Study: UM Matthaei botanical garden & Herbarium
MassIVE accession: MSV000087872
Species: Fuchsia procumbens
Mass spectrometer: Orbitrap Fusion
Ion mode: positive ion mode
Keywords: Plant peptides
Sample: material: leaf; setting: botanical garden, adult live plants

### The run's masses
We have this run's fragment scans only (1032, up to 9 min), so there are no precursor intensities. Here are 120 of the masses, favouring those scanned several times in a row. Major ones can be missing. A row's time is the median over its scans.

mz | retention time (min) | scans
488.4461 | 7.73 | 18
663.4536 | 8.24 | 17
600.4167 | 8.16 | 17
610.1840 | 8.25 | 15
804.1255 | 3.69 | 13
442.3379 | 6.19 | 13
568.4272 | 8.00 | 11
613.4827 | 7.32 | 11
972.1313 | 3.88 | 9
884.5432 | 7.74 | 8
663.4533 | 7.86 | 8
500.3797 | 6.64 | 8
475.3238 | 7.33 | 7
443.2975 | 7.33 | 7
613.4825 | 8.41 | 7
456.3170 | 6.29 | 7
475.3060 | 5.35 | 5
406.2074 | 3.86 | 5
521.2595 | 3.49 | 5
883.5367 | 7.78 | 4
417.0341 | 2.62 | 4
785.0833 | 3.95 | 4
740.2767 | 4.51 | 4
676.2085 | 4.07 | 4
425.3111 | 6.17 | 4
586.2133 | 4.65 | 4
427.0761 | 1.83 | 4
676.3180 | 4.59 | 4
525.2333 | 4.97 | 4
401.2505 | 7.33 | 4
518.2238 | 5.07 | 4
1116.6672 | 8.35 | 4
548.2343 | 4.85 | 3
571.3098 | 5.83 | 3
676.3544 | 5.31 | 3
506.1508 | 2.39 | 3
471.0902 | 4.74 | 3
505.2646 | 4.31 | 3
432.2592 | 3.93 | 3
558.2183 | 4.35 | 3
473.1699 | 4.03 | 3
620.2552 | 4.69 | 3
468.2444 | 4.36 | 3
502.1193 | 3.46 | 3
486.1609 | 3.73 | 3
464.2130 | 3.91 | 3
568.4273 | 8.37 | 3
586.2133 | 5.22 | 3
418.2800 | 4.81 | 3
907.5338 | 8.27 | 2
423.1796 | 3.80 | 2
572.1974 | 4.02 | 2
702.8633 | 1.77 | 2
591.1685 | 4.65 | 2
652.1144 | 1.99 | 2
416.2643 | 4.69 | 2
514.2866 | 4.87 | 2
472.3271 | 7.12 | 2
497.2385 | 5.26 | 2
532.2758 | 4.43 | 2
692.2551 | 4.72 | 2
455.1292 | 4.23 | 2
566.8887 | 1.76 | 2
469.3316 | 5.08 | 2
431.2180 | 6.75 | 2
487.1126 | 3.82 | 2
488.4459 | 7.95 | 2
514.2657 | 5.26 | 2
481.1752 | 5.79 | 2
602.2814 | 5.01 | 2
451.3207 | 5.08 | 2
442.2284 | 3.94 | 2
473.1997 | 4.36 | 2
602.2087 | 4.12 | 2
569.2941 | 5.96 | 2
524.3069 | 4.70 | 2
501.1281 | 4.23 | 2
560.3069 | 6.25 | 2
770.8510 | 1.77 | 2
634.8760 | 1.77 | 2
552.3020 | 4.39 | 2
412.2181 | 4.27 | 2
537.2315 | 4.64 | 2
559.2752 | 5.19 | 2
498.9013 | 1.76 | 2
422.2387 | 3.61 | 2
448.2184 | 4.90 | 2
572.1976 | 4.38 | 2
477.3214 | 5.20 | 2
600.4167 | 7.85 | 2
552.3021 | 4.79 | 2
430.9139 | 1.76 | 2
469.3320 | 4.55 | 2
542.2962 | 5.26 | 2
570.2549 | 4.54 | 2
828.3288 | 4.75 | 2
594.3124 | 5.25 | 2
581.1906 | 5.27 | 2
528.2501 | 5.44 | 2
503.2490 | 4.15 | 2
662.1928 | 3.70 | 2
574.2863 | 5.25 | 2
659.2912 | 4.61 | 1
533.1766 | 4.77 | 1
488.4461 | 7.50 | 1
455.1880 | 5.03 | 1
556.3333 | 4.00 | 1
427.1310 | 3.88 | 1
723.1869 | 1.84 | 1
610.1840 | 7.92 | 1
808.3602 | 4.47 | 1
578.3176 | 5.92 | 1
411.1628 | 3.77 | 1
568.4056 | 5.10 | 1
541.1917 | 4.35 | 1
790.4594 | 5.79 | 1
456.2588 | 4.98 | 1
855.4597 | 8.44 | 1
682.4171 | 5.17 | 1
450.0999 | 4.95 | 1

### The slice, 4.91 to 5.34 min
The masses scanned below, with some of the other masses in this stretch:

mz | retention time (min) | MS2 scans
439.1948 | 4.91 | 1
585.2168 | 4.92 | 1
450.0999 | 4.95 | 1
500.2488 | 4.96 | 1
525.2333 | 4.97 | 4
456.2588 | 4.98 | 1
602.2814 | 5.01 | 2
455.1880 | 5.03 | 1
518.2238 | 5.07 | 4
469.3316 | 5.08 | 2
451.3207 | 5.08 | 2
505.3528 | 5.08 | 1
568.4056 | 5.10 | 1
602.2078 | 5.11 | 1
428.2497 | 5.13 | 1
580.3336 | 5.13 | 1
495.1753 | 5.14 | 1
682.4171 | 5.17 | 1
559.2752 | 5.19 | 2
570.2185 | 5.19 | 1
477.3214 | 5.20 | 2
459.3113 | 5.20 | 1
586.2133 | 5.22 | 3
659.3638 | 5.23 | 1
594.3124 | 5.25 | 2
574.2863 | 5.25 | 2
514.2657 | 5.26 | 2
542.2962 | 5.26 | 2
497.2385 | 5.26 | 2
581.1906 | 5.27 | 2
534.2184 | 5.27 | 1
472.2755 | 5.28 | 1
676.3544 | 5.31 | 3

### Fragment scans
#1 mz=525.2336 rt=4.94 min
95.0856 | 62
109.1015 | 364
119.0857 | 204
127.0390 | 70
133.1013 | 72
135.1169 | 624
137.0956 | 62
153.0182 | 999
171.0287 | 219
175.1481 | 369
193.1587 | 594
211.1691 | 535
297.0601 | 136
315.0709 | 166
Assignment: Likely formula C26H36O11 ([M+H]+, ion C26H37O11+). (p = 0.83). Class: Fatty Acyls.
Fragment ions: m/z 315.0709 C13H15O9+; m/z 297.0601 C13H13O8+; m/z 211.1691 C13H23O2+; m/z 193.1587 C13H21O+; m/z 175.1481 C13H19+; m/z 171.0287 C7H7O5+; m/z 153.0182 C7H5O4+; m/z 137.0956 C9H13O+; m/z 135.1169 C10H15+; m/z 133.1013 C10H13+; m/z 127.0390 C6H7O3+; m/z 119.0857 C9H11+; m/z 109.1015 C8H13+; m/z 95.0856 C7H11+

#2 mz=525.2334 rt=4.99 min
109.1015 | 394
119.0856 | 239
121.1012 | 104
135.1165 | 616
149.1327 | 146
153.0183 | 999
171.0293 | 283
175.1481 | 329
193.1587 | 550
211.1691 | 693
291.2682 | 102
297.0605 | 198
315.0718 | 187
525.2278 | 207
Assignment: Likely formula C26H36O11 ([M+H]+, ion C26H37O11+). (p = 0.81). Class: Fatty Acyls.
Fragment ions: m/z 525.2278 precursor; m/z 315.0718 C13H15O9+; m/z 297.0605 C13H13O8+; m/z 211.1691 C13H23O2+; m/z 193.1587 C13H21O+; m/z 175.1481 C13H19+; m/z 171.0293 C7H7O5+; m/z 153.0183 C7H5O4+; m/z 149.1327 C11H17+; m/z 135.1165 C10H15+; m/z 121.1012 C9H13+; m/z 119.0856 C9H11+; m/z 109.1015 C8H13+

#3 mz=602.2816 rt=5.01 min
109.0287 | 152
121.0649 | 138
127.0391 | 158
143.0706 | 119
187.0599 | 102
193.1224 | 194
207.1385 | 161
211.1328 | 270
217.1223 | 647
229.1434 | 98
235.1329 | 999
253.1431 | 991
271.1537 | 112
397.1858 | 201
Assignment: Likely formula C28H40O13 ([M+NH4]+, ion C28H44NO13+). (p = 0.84).
Fragment ions: m/z 397.1858 C20H29O8+; m/z 271.1537 C14H23O5+; m/z 253.1431 C14H21O4+; m/z 235.1329 C14H19O3+; m/z 229.1434 C12H21O4+; m/z 217.1223 C14H17O2+; m/z 211.1328 C12H19O3+; m/z 207.1385 C13H19O2+; m/z 193.1224 C12H17O2+; m/z 187.0599 C8H11O5+; m/z 143.0706 C7H11O3+; m/z 127.0391 C6H7O3+; m/z 121.0649 C8H9O+; m/z 109.0287 C6H5O2+

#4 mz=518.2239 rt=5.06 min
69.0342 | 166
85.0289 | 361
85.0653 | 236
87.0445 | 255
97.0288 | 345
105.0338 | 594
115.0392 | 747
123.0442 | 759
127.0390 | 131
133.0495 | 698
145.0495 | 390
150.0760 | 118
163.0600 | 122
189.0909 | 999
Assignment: Likely formula C23H32O12 ([M+NH4]+, ion C23H36NO12+). (p = 0.99). Class: Fatty Acyls.
Fragment ions: m/z 189.0909 C12H13O2+; m/z 163.0600 C6H11O5+; m/z 150.0760 C5H12NO4+; m/z 145.0495 C6H9O4+; m/z 133.0495 C5H9O4+; m/z 127.0390 C6H7O3+; m/z 123.0442 C7H7O2+; m/z 115.0392 C5H7O3+; m/z 105.0338 C7H5O+; m/z 97.0288 C5H5O2+; m/z 87.0445 C4H7O2+; m/z 85.0653 C5H9O+; m/z 85.0289 C4H5O2+; m/z 69.0342 C4H5O+

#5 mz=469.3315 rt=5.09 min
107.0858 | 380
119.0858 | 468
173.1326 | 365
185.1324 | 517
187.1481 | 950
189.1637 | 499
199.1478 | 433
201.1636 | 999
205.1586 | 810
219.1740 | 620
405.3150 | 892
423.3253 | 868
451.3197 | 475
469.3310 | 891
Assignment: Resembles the [M+H-H2O]+ spectrum of Asiatic Acid (CC1CCC2(C(=O)O)CCC3(C)C(=CCC4C5(C)CC(O)C(O)C(C)(CO)C5CCC43C)C2C1C, m/z 471.3469); the precursor differs by -H2. 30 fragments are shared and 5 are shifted. That gives C30H45O4+. The formula is firmer than the structure.
Fragment ions: m/z 469.3310 precursor; m/z 423.3253 C29H43O2+ loss of CH2O2; m/z 405.3150 C29H41O+ loss of CH2O2 + H2O; m/z 219.1740 C15H23O+; m/z 205.1586 C14H21O+; m/z 201.1636 C15H21+; m/z 199.1478 C15H19+; m/z 189.1637 C14H21+; m/z 187.1481 C14H19+; m/z 185.1324 C14H17+; m/z 173.1326 C13H17+; m/z 119.0858 C9H11+; m/z 107.0858 C8H11+

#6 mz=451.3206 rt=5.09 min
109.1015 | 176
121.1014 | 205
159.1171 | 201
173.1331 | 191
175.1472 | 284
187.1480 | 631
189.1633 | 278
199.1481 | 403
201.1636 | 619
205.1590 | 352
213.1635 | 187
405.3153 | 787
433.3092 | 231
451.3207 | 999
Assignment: Composition C30H43O3+; not identified further. (p = 1.00). Class: Prenol lipids.
Fragment ions: m/z 451.3207 precursor; m/z 433.3092 C30H41O2+ loss of H2O; m/z 405.3153 C29H41O+ loss of CH2O2; m/z 213.1635 C16H21+; m/z 205.1590 C14H21O+; m/z 201.1636 C15H21+; m/z 199.1481 C15H19+; m/z 189.1633 C14H21+; m/z 187.1480 C14H19+; m/z 173.1331 C13H17+; m/z 159.1171 C12H15+; m/z 121.1014 C9H13+; m/z 109.1015 C8H13+

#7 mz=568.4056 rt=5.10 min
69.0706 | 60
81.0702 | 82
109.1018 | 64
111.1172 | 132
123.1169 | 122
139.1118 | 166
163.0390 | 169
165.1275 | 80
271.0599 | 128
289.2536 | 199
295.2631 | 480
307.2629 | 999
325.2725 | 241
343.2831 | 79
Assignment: Ranked ion formulas (unconfirmed): C28H58NO10+ 0.72. The first would be C28H54O10 as [M+NH4]+. If C28H58NO10+: assigned product ions: 307.2629 C20H35O2+, 295.2631 C19H35O2+, 289.2536 C20H33O+, 165.1275 C11H17O+, 163.0390 C9H7O3+, 139.1118 C9H15O+, 123.1169 C9H15+, 111.1172 C8H15+, 109.1018 C8H13+, 81.0702 C6H9+, 69.0706 C5H9+.

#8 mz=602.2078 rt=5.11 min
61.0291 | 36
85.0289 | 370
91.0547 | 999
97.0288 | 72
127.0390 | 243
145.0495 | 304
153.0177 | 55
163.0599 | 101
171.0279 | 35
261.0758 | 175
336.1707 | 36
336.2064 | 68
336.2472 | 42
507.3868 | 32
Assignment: Likely formula C26H32O15 ([M+NH4]+, ion C26H36NO15+). (p = 0.98).
Fragment ions: m/z 261.0758 C14H13O5+; m/z 163.0599 C6H11O5+; m/z 153.0177 C7H5O4+; m/z 145.0495 C6H9O4+; m/z 127.0390 C6H7O3+; m/z 97.0288 C5H5O2+; m/z 91.0547 C7H7+; m/z 85.0289 C4H5O2+

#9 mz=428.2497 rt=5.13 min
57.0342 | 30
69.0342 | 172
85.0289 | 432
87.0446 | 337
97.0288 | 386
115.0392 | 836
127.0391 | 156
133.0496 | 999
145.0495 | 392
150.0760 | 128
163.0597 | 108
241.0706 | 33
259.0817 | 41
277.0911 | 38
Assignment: Likely formula C18H34O10 ([M+NH4]+, ion C18H38NO10+). (p = 0.96). Class: Fatty Acyls.
Fragment ions: m/z 163.0597 C6H11O5+; m/z 150.0760 C5H12NO4+; m/z 145.0495 C6H9O4+; m/z 133.0496 C5H9O4+; m/z 127.0391 C6H7O3+; m/z 115.0392 C5H7O3+; m/z 97.0288 C5H5O2+; m/z 87.0446 C4H7O2+; m/z 85.0289 C4H5O2+; m/z 69.0342 C4H5O+

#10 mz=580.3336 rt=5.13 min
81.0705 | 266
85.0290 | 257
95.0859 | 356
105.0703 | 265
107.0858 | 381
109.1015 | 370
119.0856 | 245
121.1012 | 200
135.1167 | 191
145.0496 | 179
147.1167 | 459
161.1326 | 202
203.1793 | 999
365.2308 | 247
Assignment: Likely formula C27H46O12 ([M+NH4]+, ion C27H50NO12+). (p = 0.98). Class: Prenol lipids.
Fragment ions: m/z 203.1793 C15H23+; m/z 161.1326 C12H17+; m/z 147.1167 C11H15+; m/z 145.0496 C6H9O4+; m/z 135.1167 C10H15+; m/z 121.1012 C9H13+; m/z 119.0856 C9H11+; m/z 109.1015 C8H13+; m/z 107.0858 C8H11+; m/z 105.0703 C8H9+; m/z 95.0859 C7H11+; m/z 85.0290 C4H5O2+; m/z 81.0705 C6H9+

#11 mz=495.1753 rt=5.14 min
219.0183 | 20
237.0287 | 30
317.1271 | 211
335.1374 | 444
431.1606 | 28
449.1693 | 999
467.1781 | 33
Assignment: Ranked ion formulas (unconfirmed): C18H31N4O10S+ 0.11. Precursor loses CH2O2 to 449.1693.

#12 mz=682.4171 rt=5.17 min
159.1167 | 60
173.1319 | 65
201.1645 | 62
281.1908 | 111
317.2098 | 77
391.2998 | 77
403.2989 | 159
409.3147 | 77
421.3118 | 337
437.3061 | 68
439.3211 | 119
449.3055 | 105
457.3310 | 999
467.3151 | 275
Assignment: Tentatively Ilexsaponin A1, CC1CCC2(C(=O)OC3OC(CO)C(O)C(O)C3O)CCC3(C)C(=CCC4C5(C)CCC(O)C(C)(C(=O)O)C5CCC43C)C2C1(C)O or a related isomer (C36H56O11, [M+NH4]+). (p = 0.57).
Fragment ions: m/z 457.3310 C29H45O4+; m/z 439.3211 C29H43O3+; m/z 281.1908 C20H25O+; m/z 201.1645 C15H21+; m/z 173.1319 C13H17+; m/z 159.1167 C12H15+

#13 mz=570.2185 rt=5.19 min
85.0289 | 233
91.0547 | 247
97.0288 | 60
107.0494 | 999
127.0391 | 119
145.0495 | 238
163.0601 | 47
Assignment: Tentatively O=C(OCc1ccccc1)c1ccccc1OC1OC(COC2OC(CO)C(O)C(O)C2O)C(O)C(O)C1O or a related isomer (C26H32O13, [M+NH4]+). (p = 0.52).
Ranked candidates for C26H32O13 [M+NH4]+: 18% O=C(OCc1ccccc1)c1ccccc1OC1OC(COC2OC(CO)C(O)C(O)C2O)C(O)C(O)C1O; 82% none of these
Fragment ions: m/z 163.0601 C6H11O5+; m/z 145.0495 C6H9O4+; m/z 127.0391 C6H7O3+; m/z 107.0494 C7H7O+; m/z 97.0288 C5H5O2+; m/z 91.0547 C7H7+; m/z 85.0289 C4H5O2+

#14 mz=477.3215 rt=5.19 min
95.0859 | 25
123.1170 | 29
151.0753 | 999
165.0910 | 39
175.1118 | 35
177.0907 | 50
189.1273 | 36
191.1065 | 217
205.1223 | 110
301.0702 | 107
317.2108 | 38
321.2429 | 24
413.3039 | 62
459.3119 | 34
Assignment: Composition C28H45O6+; not identified further. (p = 0.96).
Fragment ions: m/z 205.1223 C13H17O2+; m/z 191.1065 C12H15O2+; m/z 177.0907 C11H13O2+; m/z 151.0753 C9H11O2+

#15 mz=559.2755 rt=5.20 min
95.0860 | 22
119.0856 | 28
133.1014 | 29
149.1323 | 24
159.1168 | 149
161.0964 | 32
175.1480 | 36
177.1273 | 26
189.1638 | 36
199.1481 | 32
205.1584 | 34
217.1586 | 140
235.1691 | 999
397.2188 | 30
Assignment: Likely formula C27H42O12 ([M+H]+, ion C27H43O12+). (p = 0.88). Class: Prenol lipids.
Fragment ions: m/z 235.1691 C15H23O2+; m/z 217.1586 C15H21O+; m/z 159.1168 C12H15+

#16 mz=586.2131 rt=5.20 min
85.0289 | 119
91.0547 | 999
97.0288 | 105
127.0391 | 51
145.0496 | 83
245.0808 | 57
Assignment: Likely formula C26H32O14 ([M+NH4]+, ion C26H36NO14+). (p = 0.99).
Fragment ions: m/z 245.0808 C14H13O4+; m/z 145.0496 C6H9O4+; m/z 127.0391 C6H7O3+; m/z 97.0288 C5H5O2+; m/z 91.0547 C7H7+; m/z 85.0289 C4H5O2+

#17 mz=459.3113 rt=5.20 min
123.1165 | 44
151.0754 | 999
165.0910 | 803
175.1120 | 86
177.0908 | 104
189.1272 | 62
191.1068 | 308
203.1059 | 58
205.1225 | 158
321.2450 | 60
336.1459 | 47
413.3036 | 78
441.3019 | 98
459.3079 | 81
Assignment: Best ion formula, uncertain: C28H43O5+. This ion alone may not settle the call. (p = 0.87).
Fragment ions: m/z 459.3079 precursor; m/z 205.1225 C13H17O2+; m/z 203.1059 C13H15O2+; m/z 191.1068 C12H15O2+; m/z 189.1272 C13H17O+; m/z 177.0908 C11H13O2+; m/z 175.1120 C12H15O+; m/z 165.0910 C10H13O2+; m/z 151.0754 C9H11O2+; m/z 123.1165 C9H15+

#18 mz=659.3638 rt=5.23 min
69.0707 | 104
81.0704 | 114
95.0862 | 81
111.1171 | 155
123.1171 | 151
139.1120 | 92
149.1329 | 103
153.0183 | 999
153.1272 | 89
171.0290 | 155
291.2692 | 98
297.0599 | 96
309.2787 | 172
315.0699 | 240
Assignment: Best ion formula, uncertain: C33H55O13+. (p = 0.78).
Fragment ions: m/z 309.2787 C20H37O2+; m/z 297.0599 C13H13O8+; m/z 291.2692 C20H35O+; m/z 171.0290 C7H7O5+; m/z 153.1272 C10H17O+; m/z 153.0183 C7H5O4+; m/z 149.1329 C11H17+; m/z 139.1120 C9H15O+; m/z 123.1171 C9H15+; m/z 111.1171 C8H15+; m/z 95.0862 C7H11+; m/z 81.0704 C6H9+; m/z 69.0707 C5H9+

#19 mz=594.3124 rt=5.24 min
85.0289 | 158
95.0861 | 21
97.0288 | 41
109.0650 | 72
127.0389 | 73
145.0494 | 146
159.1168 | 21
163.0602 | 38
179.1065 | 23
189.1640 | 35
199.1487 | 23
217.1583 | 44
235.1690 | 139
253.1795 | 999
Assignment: Likely formula C27H44O13 ([M+NH4]+, ion C27H48NO13+). (p = 0.96).
Fragment ions: m/z 253.1795 C15H25O3+; m/z 235.1690 C15H23O2+; m/z 217.1583 C15H21O+; m/z 145.0494 C6H9O4+; m/z 127.0389 C6H7O3+; m/z 109.0650 C7H9O+; m/z 97.0288 C5H5O2+; m/z 85.0289 C4H5O2+

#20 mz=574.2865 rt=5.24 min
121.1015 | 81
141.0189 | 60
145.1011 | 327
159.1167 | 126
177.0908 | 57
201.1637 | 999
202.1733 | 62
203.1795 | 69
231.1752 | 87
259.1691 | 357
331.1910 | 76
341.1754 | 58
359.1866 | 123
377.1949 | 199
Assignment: Likely formula C27H40O12 ([M+NH4]+, ion C27H44NO12+). (p = 0.97).
Fragment ions: m/z 331.1910 C20H27O4+; m/z 259.1691 C17H23O2+; m/z 231.1752 C16H23O+; m/z 203.1795 C15H23+; m/z 201.1637 C15H21+; m/z 177.0908 C11H13O2+; m/z 159.1167 C12H15+; m/z 145.1011 C11H13+; m/z 141.0189 C6H5O4+; m/z 121.1015 C9H13+

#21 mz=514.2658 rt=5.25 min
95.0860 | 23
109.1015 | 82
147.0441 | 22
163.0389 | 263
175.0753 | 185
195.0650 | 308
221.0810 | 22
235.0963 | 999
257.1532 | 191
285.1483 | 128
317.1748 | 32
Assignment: Best ion formula, uncertain: C25H40NO10+. This ion alone may not settle the call. (p = 0.61).
Fragment ions: m/z 257.1532 C17H21O2+; m/z 235.0963 C13H15O4+; m/z 195.0650 C10H11O4+; m/z 175.0753 C11H11O2+; m/z 163.0389 C9H7O3+; m/z 109.1015 C8H13+

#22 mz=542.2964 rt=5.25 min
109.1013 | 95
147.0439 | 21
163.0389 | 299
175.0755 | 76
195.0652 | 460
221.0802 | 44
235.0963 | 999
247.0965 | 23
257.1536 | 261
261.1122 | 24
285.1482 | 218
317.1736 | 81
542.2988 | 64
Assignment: Likely formula C27H40O10 ([M+NH4]+, ion C27H44NO10+). (p = 0.73).
Fragment ions: m/z 542.2988 precursor; m/z 285.1482 C18H21O3+; m/z 257.1536 C17H21O2+; m/z 235.0963 C13H15O4+; m/z 221.0802 C12H13O4+; m/z 195.0652 C10H11O4+; m/z 175.0755 C11H11O2+; m/z 163.0389 C9H7O3+; m/z 109.1013 C8H13+

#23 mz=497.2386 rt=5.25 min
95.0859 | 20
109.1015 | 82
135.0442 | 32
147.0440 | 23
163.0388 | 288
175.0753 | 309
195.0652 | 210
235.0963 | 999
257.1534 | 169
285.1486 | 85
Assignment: Best ion formula, uncertain: C25H37O10+. (p = 0.78).
Fragment ions: m/z 285.1486 C18H21O3+; m/z 257.1534 C17H21O2+; m/z 235.0963 C13H15O4+; m/z 195.0652 C10H11O4+; m/z 175.0753 C11H11O2+; m/z 163.0388 C9H7O3+; m/z 109.1015 C8H13+

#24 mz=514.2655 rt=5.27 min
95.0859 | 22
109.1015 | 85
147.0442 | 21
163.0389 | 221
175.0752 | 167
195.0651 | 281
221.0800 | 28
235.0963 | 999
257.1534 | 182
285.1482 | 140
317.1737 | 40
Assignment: Best ion formula, uncertain: C25H40NO10+. This ion alone may not settle the call. (p = 0.61).
Fragment ions: m/z 257.1534 C17H21O2+; m/z 235.0963 C13H15O4+; m/z 195.0651 C10H11O4+; m/z 175.0752 C11H11O2+; m/z 163.0389 C9H7O3+; m/z 109.1015 C8H13+

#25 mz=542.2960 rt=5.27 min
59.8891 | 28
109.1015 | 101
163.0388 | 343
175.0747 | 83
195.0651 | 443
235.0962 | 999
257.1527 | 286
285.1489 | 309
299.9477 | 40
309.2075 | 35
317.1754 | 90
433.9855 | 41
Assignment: Likely formula C27H40O10 ([M+NH4]+, ion C27H44NO10+). (p = 0.73).
Fragment ions: m/z 317.1754 C19H25O4+; m/z 285.1489 C18H21O3+; m/z 235.0962 C13H15O4+; m/z 195.0651 C10H11O4+; m/z 175.0747 C11H11O2+; m/z 163.0388 C9H7O3+; m/z 109.1015 C8H13+

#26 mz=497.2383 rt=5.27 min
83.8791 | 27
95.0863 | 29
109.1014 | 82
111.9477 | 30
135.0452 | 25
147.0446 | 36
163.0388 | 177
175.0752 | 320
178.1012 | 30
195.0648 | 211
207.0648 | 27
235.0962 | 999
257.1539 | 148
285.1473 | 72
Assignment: Best ion formula, uncertain: C25H37O10+. (p = 0.78).
Fragment ions: m/z 257.1539 C17H21O2+; m/z 235.0962 C13H15O4+; m/z 195.0648 C10H11O4+; m/z 175.0752 C11H11O2+; m/z 163.0388 C9H7O3+; m/z 109.1014 C8H13+

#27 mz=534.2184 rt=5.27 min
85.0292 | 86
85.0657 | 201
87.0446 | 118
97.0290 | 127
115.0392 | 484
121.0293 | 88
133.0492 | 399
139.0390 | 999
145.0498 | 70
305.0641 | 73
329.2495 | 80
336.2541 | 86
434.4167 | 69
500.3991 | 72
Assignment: Likely formula C23H32O13 ([M+NH4]+, ion C23H36NO13+). (p = 0.97). Class: Fatty Acyls.
Fragment ions: m/z 145.0498 C6H9O4+; m/z 139.0390 C7H7O3+; m/z 133.0492 C5H9O4+; m/z 121.0293 C7H5O2+; m/z 115.0392 C5H7O3+; m/z 97.0290 C5H5O2+; m/z 87.0446 C4H7O2+; m/z 85.0657 C5H9O+; m/z 85.0292 C4H5O2+

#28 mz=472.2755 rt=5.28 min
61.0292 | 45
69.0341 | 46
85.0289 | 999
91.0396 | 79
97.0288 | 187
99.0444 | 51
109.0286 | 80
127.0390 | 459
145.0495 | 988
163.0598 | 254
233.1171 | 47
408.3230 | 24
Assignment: Likely formula C20H38O11 ([M+NH4]+, ion C20H42NO11+). (p = 0.99). Class: Fatty Acyls.
Ranked candidates for C20H38O11 [M+NH4]+: 18% CCCCCCCCOC1OC(CO)C(OC2OC(CO)C(O)C(O)C2O)C(O)C1O; 82% none of these
Fragment ions: m/z 233.1171 C14H17O3+; m/z 163.0598 C6H11O5+; m/z 145.0495 C6H9O4+; m/z 127.0390 C6H7O3+; m/z 109.0286 C6H5O2+; m/z 99.0444 C5H7O2+; m/z 97.0288 C5H5O2+; m/z 91.0396 C3H7O3+; m/z 85.0289 C4H5O2+; m/z 69.0341 C4H5O+; m/z 61.0292 C2H5O2+

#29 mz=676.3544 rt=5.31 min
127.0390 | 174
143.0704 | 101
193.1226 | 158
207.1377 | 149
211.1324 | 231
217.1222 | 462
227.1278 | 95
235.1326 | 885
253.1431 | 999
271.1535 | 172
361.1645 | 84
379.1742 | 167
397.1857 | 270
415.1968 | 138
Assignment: Likely formula C32H50O14 ([M+NH4]+, ion C32H54NO14+). (p = 0.95).
Fragment ions: m/z 415.1968 C20H31O9+; m/z 397.1857 C20H29O8+; m/z 361.1645 C20H25O6+; m/z 271.1535 C14H23O5+; m/z 253.1431 C14H21O4+; m/z 235.1326 C14H19O3+; m/z 227.1278 C12H19O4+; m/z 217.1222 C14H17O2+; m/z 211.1324 C12H19O3+; m/z 207.1377 C13H19O2+; m/z 193.1226 C12H17O2+; m/z 143.0704 C7H11O3+; m/z 127.0390 C6H7O3+

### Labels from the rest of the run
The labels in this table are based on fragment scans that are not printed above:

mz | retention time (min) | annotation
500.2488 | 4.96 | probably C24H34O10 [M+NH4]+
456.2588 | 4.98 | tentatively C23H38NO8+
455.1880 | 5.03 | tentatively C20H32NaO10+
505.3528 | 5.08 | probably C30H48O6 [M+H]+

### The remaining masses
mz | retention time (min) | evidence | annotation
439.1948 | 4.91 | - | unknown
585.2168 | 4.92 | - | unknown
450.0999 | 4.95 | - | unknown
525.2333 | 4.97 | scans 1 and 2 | probably C26H36O11 [M+H]+
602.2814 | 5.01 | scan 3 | probably C28H40O13 [M+NH4]+
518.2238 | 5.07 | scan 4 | probably C23H32O12 [M+NH4]+
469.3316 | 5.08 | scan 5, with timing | probably [M+H-2H2O]+ of the molecule that gives 505.3528 (C30H48O6)
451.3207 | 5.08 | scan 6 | C30H43O3+
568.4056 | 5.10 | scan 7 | unknown
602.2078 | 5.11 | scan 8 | probably C26H32O15 [M+NH4]+
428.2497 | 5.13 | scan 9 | probably C18H34O10 [M+NH4]+
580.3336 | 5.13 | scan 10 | probably C27H46O12 [M+NH4]+
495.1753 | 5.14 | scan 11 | unknown
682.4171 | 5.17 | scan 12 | tentatively Ilexsaponin A1 or an isomer, C36H56O11 [M+NH4]+
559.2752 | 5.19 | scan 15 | probably C27H42O12 [M+H]+
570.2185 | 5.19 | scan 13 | tentatively O=C(OCc1ccccc1)c1ccccc1OC1OC(COC2OC(CO)C(O)C(O)C2O)C(O)C(O)C1O or an isomer, C26H32O13 [M+NH4]+
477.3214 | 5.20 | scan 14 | C28H45O6+
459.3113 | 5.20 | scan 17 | tentatively C28H43O5+
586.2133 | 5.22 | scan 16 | probably C26H32O14 [M+NH4]+
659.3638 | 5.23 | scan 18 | tentatively C33H55O13+
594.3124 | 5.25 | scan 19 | probably C27H44O13 [M+NH4]+
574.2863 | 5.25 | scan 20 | probably C27H40O12 [M+NH4]+
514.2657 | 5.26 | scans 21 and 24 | tentatively C25H40NO10+
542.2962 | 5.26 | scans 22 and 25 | probably C27H40O10 [M+NH4]+
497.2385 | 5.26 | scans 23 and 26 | tentatively C25H37O10+
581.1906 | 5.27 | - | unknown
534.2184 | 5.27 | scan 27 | probably C23H32O13 [M+NH4]+
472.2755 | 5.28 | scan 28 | probably C20H38O11 [M+NH4]+
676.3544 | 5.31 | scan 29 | probably C32H50O14 [M+NH4]+

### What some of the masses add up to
- At 5.08 min, 2 masses probably come from one molecule, C30H48O6: 505.3528 [M+H]+ and 469.3316 [M+H-2H2O]+.